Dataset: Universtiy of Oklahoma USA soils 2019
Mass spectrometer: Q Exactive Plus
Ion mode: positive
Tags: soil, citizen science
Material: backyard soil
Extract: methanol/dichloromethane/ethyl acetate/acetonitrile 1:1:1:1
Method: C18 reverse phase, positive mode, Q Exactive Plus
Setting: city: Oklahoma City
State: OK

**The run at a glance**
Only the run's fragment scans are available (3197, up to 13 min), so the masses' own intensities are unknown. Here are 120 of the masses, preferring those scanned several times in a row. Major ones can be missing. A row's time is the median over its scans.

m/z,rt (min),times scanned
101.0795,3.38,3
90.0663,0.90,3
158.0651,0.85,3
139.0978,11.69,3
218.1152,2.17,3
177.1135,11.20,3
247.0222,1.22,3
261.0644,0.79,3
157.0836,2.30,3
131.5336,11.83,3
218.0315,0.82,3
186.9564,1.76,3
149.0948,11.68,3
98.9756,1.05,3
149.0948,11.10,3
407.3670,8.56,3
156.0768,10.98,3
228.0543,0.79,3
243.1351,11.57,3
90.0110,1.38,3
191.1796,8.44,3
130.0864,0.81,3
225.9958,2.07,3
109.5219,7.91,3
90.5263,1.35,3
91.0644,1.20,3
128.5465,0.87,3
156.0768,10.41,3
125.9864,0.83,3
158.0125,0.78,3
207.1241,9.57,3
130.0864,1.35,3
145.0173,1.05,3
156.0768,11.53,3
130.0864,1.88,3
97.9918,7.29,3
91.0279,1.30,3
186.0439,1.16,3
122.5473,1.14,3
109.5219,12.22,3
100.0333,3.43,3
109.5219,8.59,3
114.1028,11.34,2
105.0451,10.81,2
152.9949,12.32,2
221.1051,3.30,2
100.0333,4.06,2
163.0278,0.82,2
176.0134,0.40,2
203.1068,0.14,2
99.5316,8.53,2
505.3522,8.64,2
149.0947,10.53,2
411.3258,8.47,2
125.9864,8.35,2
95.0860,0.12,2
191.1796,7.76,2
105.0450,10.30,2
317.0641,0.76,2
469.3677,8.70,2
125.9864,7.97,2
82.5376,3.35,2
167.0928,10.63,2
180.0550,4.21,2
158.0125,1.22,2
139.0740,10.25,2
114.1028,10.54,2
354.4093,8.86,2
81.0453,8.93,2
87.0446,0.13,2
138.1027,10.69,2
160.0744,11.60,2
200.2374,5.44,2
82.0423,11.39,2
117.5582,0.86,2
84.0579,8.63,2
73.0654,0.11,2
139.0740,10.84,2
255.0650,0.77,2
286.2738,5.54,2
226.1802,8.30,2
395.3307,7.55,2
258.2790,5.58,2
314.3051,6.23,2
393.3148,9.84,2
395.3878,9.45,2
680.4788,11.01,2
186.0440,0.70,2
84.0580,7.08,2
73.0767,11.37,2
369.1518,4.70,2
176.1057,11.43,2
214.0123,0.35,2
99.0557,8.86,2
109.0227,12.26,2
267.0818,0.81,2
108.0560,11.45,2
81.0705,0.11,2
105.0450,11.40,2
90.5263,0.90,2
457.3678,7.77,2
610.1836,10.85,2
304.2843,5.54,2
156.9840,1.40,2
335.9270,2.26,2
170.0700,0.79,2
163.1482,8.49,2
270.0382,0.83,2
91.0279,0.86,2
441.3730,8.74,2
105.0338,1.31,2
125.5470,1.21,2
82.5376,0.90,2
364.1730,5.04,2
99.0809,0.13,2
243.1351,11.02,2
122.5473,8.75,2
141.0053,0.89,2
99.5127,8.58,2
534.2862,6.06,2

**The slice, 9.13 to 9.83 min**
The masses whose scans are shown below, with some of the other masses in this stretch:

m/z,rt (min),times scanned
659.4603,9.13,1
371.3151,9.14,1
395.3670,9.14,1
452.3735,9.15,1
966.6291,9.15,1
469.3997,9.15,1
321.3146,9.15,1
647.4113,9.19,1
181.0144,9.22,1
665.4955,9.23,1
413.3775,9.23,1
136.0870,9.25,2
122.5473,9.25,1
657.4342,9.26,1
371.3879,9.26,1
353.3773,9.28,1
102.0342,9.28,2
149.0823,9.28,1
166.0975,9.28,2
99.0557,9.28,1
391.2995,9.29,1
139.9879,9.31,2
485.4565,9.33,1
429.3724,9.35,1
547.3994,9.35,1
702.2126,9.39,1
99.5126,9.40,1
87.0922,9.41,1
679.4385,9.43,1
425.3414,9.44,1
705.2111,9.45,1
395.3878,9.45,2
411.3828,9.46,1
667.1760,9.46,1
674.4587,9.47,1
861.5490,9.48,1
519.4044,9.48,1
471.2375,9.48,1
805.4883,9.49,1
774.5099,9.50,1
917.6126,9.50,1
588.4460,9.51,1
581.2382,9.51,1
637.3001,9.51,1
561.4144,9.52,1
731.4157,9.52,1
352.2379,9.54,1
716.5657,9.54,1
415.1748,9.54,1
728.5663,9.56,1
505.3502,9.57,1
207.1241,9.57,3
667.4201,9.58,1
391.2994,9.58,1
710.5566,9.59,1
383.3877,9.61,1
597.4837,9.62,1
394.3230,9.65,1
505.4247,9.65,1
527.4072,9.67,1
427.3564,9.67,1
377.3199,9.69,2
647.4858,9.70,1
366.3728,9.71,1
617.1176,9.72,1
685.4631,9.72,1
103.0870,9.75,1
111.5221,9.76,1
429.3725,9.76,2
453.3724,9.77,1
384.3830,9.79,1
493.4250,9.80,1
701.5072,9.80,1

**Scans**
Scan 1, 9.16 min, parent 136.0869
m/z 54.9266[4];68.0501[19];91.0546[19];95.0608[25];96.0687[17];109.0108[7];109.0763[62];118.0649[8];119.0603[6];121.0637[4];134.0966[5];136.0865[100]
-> Composition C7H10N3+; not identified further. (p = 1.00).
Peaks: 68.0501 = C4H6N+ (loss of C3H4N2); 95.0608 = C5H7N2+ (loss of C2H3N); 109.0763 = C6H9N2+ (loss of HCN); 119.0603 = C7H7N2+ (loss of NH3); 136.0865 = C7H10N3+ precursor

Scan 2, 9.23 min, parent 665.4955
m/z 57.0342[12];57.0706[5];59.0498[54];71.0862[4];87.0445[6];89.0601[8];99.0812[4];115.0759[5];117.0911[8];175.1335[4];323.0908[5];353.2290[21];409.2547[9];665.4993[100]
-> Best ion formula, uncertain: C37H70NaO8+. The call may need more than this one scan. (p = 0.56).
Peaks: 57.0342 = C3H5O+; 57.0706 = C4H9+; 59.0498 = C3H7O+; 71.0862 = C5H11+; 87.0445 = C4H7O2+; 99.0812 = C6H11O+; 115.0759 = C6H11O2+; 117.0911 = C6H13O2+; 175.1335 = C9H19O3+; 353.2290 = C18H34NaO5+; 665.4993 = C37H70NaO8+ precursor

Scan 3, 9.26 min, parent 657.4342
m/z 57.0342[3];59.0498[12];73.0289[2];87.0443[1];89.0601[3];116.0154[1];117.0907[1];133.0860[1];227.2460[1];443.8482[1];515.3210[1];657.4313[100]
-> Ion C37H62NaO8+, likely [M+Na]+ of C37H62O8; structure open. Another ion of the same compound would help confirm this. (p = 0.89).
Peaks: 57.0342 = C3H5O+; 59.0498 = C3H7O+; 73.0289 = C3H5O2+; 87.0443 = C4H7O2+; 117.0907 = C6H13O2+; 657.4313 = C37H62NaO8+ precursor

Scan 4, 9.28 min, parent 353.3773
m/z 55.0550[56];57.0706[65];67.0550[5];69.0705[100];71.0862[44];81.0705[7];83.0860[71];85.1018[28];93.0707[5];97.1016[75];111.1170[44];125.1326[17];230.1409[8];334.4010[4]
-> Tentatively the lipid FOH 24:1 (C24H48O, [M+H]+). (p = 0.56).
Peaks: 55.0550 = C4H7+; 57.0706 = C4H9+; 67.0550 = C5H7+; 69.0705 = C5H9+; 71.0862 = C5H11+; 81.0705 = C6H9+; 83.0860 = C6H11+; 85.1018 = C6H13+; 97.1016 = C7H13+; 111.1170 = C8H15+; 125.1326 = C9H17+

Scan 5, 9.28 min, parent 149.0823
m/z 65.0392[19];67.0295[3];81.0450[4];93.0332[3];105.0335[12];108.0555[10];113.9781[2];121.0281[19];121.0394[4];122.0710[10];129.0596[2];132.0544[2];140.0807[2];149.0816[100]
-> Composition C7H9N4+; not identified further. (p = 1.00).
Peaks: 65.0392 = C5H5+ (loss of C2H4N4); 67.0295 = C3H3N2+ (loss of C4H6N2); 81.0450 = C4H5N2+ (loss of C3H4N2); 93.0332 = C4H3N3+•; 108.0555 = C5H6N3+ (loss of C2H3N); 122.0710 = C6H8N3+ (loss of HCN); 149.0816 = C7H9N4+ precursor

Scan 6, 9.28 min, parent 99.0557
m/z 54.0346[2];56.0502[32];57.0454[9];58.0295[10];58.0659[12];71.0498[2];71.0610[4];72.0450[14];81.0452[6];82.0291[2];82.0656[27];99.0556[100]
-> Composition C4H7N2O+; not identified further. (p = 1.00).
Peaks: 54.0346 = C3H4N+ (loss of CH3NO); 56.0502 = C3H6N+ (loss of HNCO); 57.0454 = C2H5N2+ (loss of C2H2O); 58.0295 = C2H4NO+ (loss of C2H3N); 71.0610 = C3H7N2+ (loss of CO); 72.0450 = C3H6NO+ (loss of HCN); 81.0452 = C4H5N2+ (loss of H2O); 82.0291 = C4H4NO+ (loss of NH3); 99.0556 = C4H7N2O+ precursor

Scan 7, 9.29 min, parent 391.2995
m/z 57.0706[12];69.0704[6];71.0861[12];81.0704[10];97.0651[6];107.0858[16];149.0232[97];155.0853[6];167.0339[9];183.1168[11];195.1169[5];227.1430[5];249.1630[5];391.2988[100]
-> Fragments with one fitting formula: 155.0853 C12H11+, 107.0858 C8H11+, 97.0651 C6H9O+, 81.0704 C6H9+, 71.0861 C5H11+, 69.0704 C5H9+, 57.0706 C4H9+.

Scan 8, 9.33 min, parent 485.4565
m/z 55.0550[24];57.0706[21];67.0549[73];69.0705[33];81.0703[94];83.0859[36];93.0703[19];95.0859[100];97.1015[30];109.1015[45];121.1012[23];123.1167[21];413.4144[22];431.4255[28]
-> Ion C30H61O4+, likely [M+H]+ of C30H60O4; structure open. (p = 0.98).
Candidates for C30H60O4 [M+H]+, with the chance of each: 0.26 2-[1,2,2-tris(2-hydroxyethyl)cyclodocosyl]ethanol, OCCC1(CCO)CCCCCCCCCCCCCCCCCCCCC1(CCO)CCO; 0.05 [1,2,2-tris(hydroxymethyl)cyclohexacosyl]methanol, OCC1(CO)CCCCCCCCCCCCCCCCCCCCCCCCC1(CO)CO; 0.05 cyclotriacontane-1,1,2,2-tetrol, OC1(O)CCCCCCCCCCCCCCCCCCCCCCCCCCCCC1(O)O; 0.64 not listed
Peaks: 55.0550 = C4H7+; 57.0706 = C4H9+; 67.0549 = C5H7+; 69.0705 = C5H9+; 81.0703 = C6H9+; 83.0859 = C6H11+; 93.0703 = C7H9+; 95.0859 = C7H11+; 97.1015 = C7H13+; 109.1015 = C8H13+; 121.1012 = C9H13+; 123.1167 = C9H15+; 413.4144 = C30H53+; 431.4255 = C30H55O+ (loss of 3 H2O)

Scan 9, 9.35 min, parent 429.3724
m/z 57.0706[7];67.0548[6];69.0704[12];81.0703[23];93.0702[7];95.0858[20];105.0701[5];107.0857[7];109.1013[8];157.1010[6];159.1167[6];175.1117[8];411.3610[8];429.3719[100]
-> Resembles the [M+H-H2O]+ spectrum of cholestan-6-oxo-3,5-diol (LMST01010126) (CC(C)CCCC(C)C1CCC2C3CC(=O)C4(O)CC(O)CCC4(C)C3CCC12C, m/z 401.3414); the precursor differs by +C2H4. That gives C29H49O2+. The formula is firmer than the structure.
Peaks: 57.0706 = C4H9+; 67.0548 = C5H7+; 69.0704 = C5H9+; 81.0703 = C6H9+; 93.0702 = C7H9+; 95.0858 = C7H11+; 105.0701 = C8H9+; 107.0857 = C8H11+; 109.1013 = C8H13+; 157.1010 = C12H13+; 159.1167 = C12H15+; 175.1117 = C12H15O+; 411.3610 = C29H47O+ (loss of H2O); 429.3719 = C29H49O2+ precursor

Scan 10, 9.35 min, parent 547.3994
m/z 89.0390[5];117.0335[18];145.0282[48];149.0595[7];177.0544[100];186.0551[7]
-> Composition C33H55O6+; not identified further. (p = 0.99).
Peaks: 89.0390 = C7H5+; 117.0335 = C8H5O+; 145.0282 = C9H5O2+; 149.0595 = C9H9O2+; 177.0544 = C10H9O3+

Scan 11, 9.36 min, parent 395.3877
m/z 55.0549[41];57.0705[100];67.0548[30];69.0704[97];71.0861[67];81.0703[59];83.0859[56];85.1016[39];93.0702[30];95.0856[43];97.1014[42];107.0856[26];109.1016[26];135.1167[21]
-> Composition C26H51O2+; not identified further. (p = 0.98).
Peaks: 55.0549 = C4H7+; 57.0705 = C4H9+; 67.0548 = C5H7+; 69.0704 = C5H9+; 71.0861 = C5H11+; 81.0703 = C6H9+; 83.0859 = C6H11+; 85.1016 = C6H13+; 93.0702 = C7H9+; 95.0856 = C7H11+; 97.1014 = C7H13+; 107.0856 = C8H11+; 109.1016 = C8H13+; 135.1167 = C10H15+

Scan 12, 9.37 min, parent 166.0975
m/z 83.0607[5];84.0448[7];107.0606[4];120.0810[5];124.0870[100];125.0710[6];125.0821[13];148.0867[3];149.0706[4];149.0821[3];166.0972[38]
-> Composition C8H12N3O+; not identified further. (p = 0.99).
Peaks: 83.0607 = C4H7N2+ (loss of C4H5NO); 84.0448 = C4H6NO+ (loss of C4H6N2); 107.0606 = C6H7N2+ (loss of C2H5NO); 124.0870 = C6H10N3+ (loss of C2H2O); 125.0710 = C6H9N2O+ (loss of C2H3N); 166.0972 = C8H12N3O+ precursor

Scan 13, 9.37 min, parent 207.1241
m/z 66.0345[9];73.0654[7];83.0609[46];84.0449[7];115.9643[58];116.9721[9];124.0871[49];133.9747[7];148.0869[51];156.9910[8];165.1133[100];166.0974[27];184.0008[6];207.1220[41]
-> Composition C10H15N4O+; not identified further. (p = 0.95).
Peaks: 66.0345 = C4H4N+; 73.0654 = C4H9O+; 83.0609 = C4H7N2+; 84.0449 = C4H6NO+; 124.0871 = C6H10N3+ (loss of C4H5NO); 148.0869 = C8H10N3+ (loss of C2H5NO); 165.1133 = C8H13N4+ (loss of C2H2O); 166.0974 = C8H12N3O+ (loss of C2H3N); 207.1220 = C10H15N4O+ precursor

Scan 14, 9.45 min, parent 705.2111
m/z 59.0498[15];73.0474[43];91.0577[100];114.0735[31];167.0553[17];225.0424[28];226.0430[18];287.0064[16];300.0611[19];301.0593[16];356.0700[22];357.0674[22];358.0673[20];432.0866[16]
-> Fragments with one fitting formula: 59.0498 C3H7O+.

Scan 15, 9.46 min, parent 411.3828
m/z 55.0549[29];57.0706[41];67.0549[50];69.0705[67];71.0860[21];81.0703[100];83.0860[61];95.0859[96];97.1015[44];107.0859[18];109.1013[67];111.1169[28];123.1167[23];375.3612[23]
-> Tentatively the lipid FA 26:1;O (C26H50O3, [M+H]+). (p = 0.52).
Peaks: 55.0549 = C4H7+; 57.0706 = C4H9+; 67.0549 = C5H7+; 69.0705 = C5H9+; 71.0860 = C5H11+; 81.0703 = C6H9+; 83.0860 = C6H11+; 95.0859 = C7H11+; 97.1015 = C7H13+; 107.0859 = C8H11+; 109.1013 = C8H13+; 111.1169 = C8H15+; 123.1167 = C9H15+; 375.3612 = C26H47O+ (loss of 2 H2O)

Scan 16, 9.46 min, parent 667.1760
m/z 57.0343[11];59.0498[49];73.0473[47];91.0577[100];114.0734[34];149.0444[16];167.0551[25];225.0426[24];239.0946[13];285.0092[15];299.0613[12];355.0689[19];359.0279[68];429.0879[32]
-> Reads as siloxane background ion. (p = 0.95)

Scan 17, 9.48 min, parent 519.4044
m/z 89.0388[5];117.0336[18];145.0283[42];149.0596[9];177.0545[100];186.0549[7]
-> Composition C32H55O5+; not identified further. (p = 1.00).
Peaks: 89.0388 = C7H5+; 117.0336 = C8H5O+; 145.0283 = C9H5O2+; 149.0596 = C9H9O2+; 177.0545 = C10H9O3+

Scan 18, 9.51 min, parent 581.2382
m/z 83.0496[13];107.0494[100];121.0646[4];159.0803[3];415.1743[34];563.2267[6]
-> Ion C32H37O10+, likely [M+H]+ of C32H36O10; structure open. (p = 0.88).
Candidates for C32H36O10 [M+H]+, with the chance of each: 0.21 O=C(CCc1ccc(O)cc1)OCC(CO)(COC(=O)CCc1ccc(O)cc1)COC(=O)CCc1ccc(O)cc1 (in silico); 0.79 not listed
Peaks: 83.0496 = C5H7O+; 107.0494 = C7H7O+; 415.1743 = C23H27O7+; 563.2267 = C32H35O9+ (loss of H2O)

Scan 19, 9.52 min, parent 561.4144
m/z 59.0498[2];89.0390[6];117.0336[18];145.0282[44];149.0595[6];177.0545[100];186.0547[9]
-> Best ion formula, uncertain: C34H57O6+. (p = 0.87). Likely class: Cinnamic acids and derivatives.
Peaks: 89.0390 = C7H5+; 117.0336 = C8H5O+; 145.0282 = C9H5O2+; 149.0595 = C9H9O2+; 177.0545 = C10H9O3+

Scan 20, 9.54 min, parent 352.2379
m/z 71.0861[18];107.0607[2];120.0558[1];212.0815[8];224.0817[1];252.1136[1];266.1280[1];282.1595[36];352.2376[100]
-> Level 2: C22H29N3O | [M+H]+ | CCC(C)(C)c1cc(-n2nc3ccccc3n2)c(O)c(C(C)(C)CC)c1.
Peaks: 71.0861 = C5H11+ from *C(C)(C)CC; 107.0607 = C6H7N2+; 120.0558 = C6H6N3+ from *n1nc2ccccc2n1; 212.0815 = C12H10N3O+; 224.0817 = C13H10N3O+; 252.1136 = C15H14N3O+; 282.1595 = C17H20N3O+ (loss of C5H10); 352.2376 = C22H30N3O+ precursor

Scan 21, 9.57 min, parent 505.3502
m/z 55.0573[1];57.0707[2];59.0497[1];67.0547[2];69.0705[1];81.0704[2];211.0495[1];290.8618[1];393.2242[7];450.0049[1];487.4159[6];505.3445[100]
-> Fragments with one fitting formula: 81.0704 C6H9+, 69.0705 C5H9+, 67.0547 C5H7+, 59.0497 C3H7O+.

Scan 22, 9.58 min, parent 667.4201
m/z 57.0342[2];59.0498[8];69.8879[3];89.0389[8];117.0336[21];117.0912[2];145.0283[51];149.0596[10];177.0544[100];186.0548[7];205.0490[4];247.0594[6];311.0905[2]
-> Best ion formula, uncertain: C40H59O8+. (p = 0.73).
Peaks: 59.0498 = C3H7O+; 89.0389 = C7H5+; 117.0336 = C8H5O+; 145.0283 = C9H5O2+; 149.0596 = C9H9O2+; 177.0544 = C10H9O3+; 247.0594 = C13H11O5+

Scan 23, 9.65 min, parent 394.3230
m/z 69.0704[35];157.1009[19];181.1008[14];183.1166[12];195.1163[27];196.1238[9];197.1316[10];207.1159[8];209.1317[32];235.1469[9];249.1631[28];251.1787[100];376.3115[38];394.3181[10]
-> Fragments with one fitting formula: 157.1009 C12H13+, 69.0704 C5H9+.

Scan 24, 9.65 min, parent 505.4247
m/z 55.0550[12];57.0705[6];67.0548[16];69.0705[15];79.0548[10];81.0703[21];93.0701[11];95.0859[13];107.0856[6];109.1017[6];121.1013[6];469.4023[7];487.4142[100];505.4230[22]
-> Best ion formula, uncertain: C32H57O4+. (p = 0.58).
Peaks: 55.0550 = C4H7+; 57.0705 = C4H9+; 67.0548 = C5H7+; 69.0705 = C5H9+; 79.0548 = C6H7+; 81.0703 = C6H9+; 93.0701 = C7H9+; 95.0859 = C7H11+; 107.0856 = C8H11+; 109.1017 = C8H13+; 121.1013 = C9H13+; 487.4142 = C32H55O3+ (loss of H2O); 505.4230 = C32H57O4+ precursor

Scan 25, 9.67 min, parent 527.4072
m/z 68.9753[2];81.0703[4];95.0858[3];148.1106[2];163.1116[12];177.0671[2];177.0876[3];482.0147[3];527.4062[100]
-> Fragments with one fitting formula: 163.1116 C11H15O+, 95.0858 C7H11+, 81.0703 C6H9+.

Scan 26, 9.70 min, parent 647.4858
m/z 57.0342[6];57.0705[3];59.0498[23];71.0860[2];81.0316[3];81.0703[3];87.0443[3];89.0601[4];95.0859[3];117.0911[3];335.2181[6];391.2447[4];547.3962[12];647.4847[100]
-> Best ion formula, uncertain: C37H68NaO7+. Another ion of the same compound would help confirm this. (p = 0.66).
Peaks: 57.0342 = C3H5O+; 57.0705 = C4H9+; 59.0498 = C3H7O+; 71.0860 = C5H11+; 81.0316 = C3H6NaO+; 81.0703 = C6H9+; 87.0443 = C4H7O2+; 95.0859 = C7H11+; 117.0911 = C6H13O2+; 391.2447 = C21H36NaO5+; 547.3962 = C31H56NaO6+; 647.4847 = C37H68NaO7+ precursor

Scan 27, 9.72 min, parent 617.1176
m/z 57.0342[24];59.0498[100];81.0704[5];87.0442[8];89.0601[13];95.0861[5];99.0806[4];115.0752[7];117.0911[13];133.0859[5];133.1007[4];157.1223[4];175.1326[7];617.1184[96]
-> Fragments with one fitting formula: 117.0911 C6H13O2+, 115.0752 C6H11O2+, 95.0861 C7H11+, 89.0601 C4H9O2+, 87.0442 C4H7O2+, 59.0498 C3H7O+, 57.0342 C3H5O+.

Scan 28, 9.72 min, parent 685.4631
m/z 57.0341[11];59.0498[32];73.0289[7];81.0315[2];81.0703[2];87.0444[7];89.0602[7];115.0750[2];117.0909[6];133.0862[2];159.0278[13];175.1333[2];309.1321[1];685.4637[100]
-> Ion C39H66NaO8+, likely [M+Na]+ of C39H66O8; structure open. Another ion of the same compound would help confirm this. (p = 0.72).
Peaks: 57.0341 = C3H5O+; 59.0498 = C3H7O+; 73.0289 = C3H5O2+; 81.0315 = C3H6NaO+; 81.0703 = C6H9+; 87.0444 = C4H7O2+; 115.0750 = C6H11O2+; 117.0909 = C6H13O2+; 175.1333 = C9H19O3+; 309.1321 = C14H22NaO6+; 685.4637 = C39H66NaO8+ precursor

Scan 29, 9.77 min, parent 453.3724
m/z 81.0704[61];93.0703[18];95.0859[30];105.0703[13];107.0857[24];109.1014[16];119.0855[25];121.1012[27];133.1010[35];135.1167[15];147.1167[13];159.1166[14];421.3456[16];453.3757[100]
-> Composition C31H49O2+; not identified further. This scan alone may not settle the call. (p = 0.90).
Peaks: 81.0704 = C6H9+; 93.0703 = C7H9+; 95.0859 = C7H11+; 105.0703 = C8H9+; 107.0857 = C8H11+; 109.1014 = C8H13+; 119.0855 = C9H11+; 121.1012 = C9H13+; 133.1010 = C10H13+; 135.1167 = C10H15+; 147.1167 = C11H15+; 159.1166 = C12H15+; 421.3456 = C30H45O+ (loss of CH4O); 453.3757 = C31H49O2+ precursor

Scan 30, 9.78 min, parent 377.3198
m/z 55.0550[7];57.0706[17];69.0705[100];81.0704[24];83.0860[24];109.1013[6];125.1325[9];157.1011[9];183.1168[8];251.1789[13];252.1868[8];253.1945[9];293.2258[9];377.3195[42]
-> Composition C28H41+; not identified further. (p = 1.00).
Peaks: 55.0550 = C4H7+; 57.0706 = C4H9+; 69.0705 = C5H9+; 81.0704 = C6H9+; 83.0860 = C6H11+; 109.1013 = C8H13+; 125.1325 = C9H17+; 157.1011 = C12H13+; 183.1168 = C14H15+; 251.1789 = C19H23+; 253.1945 = C19H25+; 293.2258 = C22H29+ (loss of C6H12); 377.3195 = C28H41+ precursor

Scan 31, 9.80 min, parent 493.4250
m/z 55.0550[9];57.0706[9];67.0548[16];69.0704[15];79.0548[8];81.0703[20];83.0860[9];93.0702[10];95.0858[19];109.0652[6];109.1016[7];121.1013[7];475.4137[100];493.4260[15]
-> Best ion formula, uncertain: C31H57O4+. (p = 0.80).
Peaks: 55.0550 = C4H7+; 57.0706 = C4H9+; 67.0548 = C5H7+; 69.0704 = C5H9+; 79.0548 = C6H7+; 81.0703 = C6H9+; 83.0860 = C6H11+; 93.0702 = C7H9+; 95.0858 = C7H11+; 109.0652 = C7H9O+; 109.1016 = C8H13+; 121.1013 = C9H13+; 475.4137 = C31H55O3+ (loss of H2O); 493.4260 = C31H57O4+ precursor

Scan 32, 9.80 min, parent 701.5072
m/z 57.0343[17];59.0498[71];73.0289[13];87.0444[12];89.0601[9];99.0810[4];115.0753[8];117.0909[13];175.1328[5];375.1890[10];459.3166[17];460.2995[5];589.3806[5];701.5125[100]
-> Fragments with one fitting formula: 117.0909 C6H13O2+, 115.0753 C6H11O2+, 99.0810 C6H11O+, 89.0601 C4H9O2+, 87.0444 C4H7O2+, 73.0289 C3H5O2+, 59.0498 C3H7O+.

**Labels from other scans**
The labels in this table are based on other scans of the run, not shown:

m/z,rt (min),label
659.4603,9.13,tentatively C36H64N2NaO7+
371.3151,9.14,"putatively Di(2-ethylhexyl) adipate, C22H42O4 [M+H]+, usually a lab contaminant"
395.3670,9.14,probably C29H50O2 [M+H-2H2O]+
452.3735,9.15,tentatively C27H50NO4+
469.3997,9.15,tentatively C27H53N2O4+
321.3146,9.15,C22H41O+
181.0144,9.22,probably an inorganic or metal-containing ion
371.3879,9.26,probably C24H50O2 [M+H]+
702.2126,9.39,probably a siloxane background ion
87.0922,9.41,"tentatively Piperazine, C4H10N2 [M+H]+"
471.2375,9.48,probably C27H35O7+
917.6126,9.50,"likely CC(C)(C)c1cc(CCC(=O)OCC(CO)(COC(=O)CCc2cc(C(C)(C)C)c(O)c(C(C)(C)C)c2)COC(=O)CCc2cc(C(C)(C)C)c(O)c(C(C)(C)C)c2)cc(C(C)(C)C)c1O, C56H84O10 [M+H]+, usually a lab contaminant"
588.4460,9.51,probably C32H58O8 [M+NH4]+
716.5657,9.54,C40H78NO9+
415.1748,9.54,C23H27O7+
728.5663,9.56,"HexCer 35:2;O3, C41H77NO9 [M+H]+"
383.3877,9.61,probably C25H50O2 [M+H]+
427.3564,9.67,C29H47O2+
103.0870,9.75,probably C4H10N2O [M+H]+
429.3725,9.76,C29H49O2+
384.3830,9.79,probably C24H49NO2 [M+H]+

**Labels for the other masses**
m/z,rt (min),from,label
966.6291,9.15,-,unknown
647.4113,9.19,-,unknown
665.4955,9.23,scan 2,tentatively C37H70NaO8+
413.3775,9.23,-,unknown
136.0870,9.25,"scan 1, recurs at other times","C7H10N3+ (perhaps background, or a peak's tail)"
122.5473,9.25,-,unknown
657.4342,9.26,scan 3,probably C37H62O8 [M+Na]+
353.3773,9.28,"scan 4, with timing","tentatively FOH 24:1, C24H48O [M+H]+, though it may just be [M+H-H2O]+ of the molecule that gives 371.3879 (C24H50O2)"
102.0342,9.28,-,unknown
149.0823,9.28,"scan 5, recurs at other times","C7H9N4+ (perhaps background, or a peak's tail)"
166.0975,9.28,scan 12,C8H12N3O+
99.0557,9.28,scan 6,C4H7N2O+
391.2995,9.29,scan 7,unknown
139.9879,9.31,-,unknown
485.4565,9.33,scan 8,probably C30H60O4 [M+H]+
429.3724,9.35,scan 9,C29H49O2+
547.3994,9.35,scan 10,C33H55O6+
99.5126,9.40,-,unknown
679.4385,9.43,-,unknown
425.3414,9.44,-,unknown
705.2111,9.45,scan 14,unknown
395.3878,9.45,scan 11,C26H51O2+
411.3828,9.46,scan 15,"tentatively FA 26:1;O, C26H50O3 [M+H]+"
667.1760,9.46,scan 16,probably a siloxane background ion
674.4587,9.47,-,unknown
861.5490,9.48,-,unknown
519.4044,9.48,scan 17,C32H55O5+
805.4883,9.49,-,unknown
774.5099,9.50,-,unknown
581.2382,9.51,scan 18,probably C32H36O10 [M+H]+
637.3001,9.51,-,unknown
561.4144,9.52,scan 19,tentatively C34H57O6+
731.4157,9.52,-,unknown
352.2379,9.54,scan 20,"putatively CCC(C)(C)c1cc(-n2nc3ccccc3n2)c(O)c(C(C)(C)CC)c1, C22H29N3O [M+H]+, usually a lab contaminant"
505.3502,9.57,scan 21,unknown
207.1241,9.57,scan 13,C10H15N4O+
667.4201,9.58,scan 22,tentatively C40H59O8+
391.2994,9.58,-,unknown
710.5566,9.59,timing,probably [M+H-H2O]+ of the molecule that gives 728.5663 (HexCer 35:2;O3)
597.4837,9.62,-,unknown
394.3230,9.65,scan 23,unknown
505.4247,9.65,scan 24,tentatively C32H57O4+
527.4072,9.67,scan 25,unknown
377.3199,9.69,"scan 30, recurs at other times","C28H41+ (perhaps background, or a peak's tail)"
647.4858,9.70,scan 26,tentatively C37H68NaO7+
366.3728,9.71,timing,probably [M+H-H2O]+ of the molecule that gives 384.3830 (C24H49NO2)
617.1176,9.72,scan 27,unknown
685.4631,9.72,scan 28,probably C39H66O8 [M+Na]+
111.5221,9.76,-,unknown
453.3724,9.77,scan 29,probably C31H49O2+
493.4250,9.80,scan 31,tentatively C31H57O4+
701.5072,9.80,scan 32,unknown

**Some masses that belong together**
- At 9.56 min, 2 masses probably come from one molecule, HexCer 35:2;O3 (C41H77NO9): 728.5663 [M+H]+ and 710.5566 [M+H-H2O]+.
- At 9.79 min, 2 masses probably come from one molecule, C24H49NO2: 384.3830 [M+H]+ and 366.3728 [M+H-H2O]+.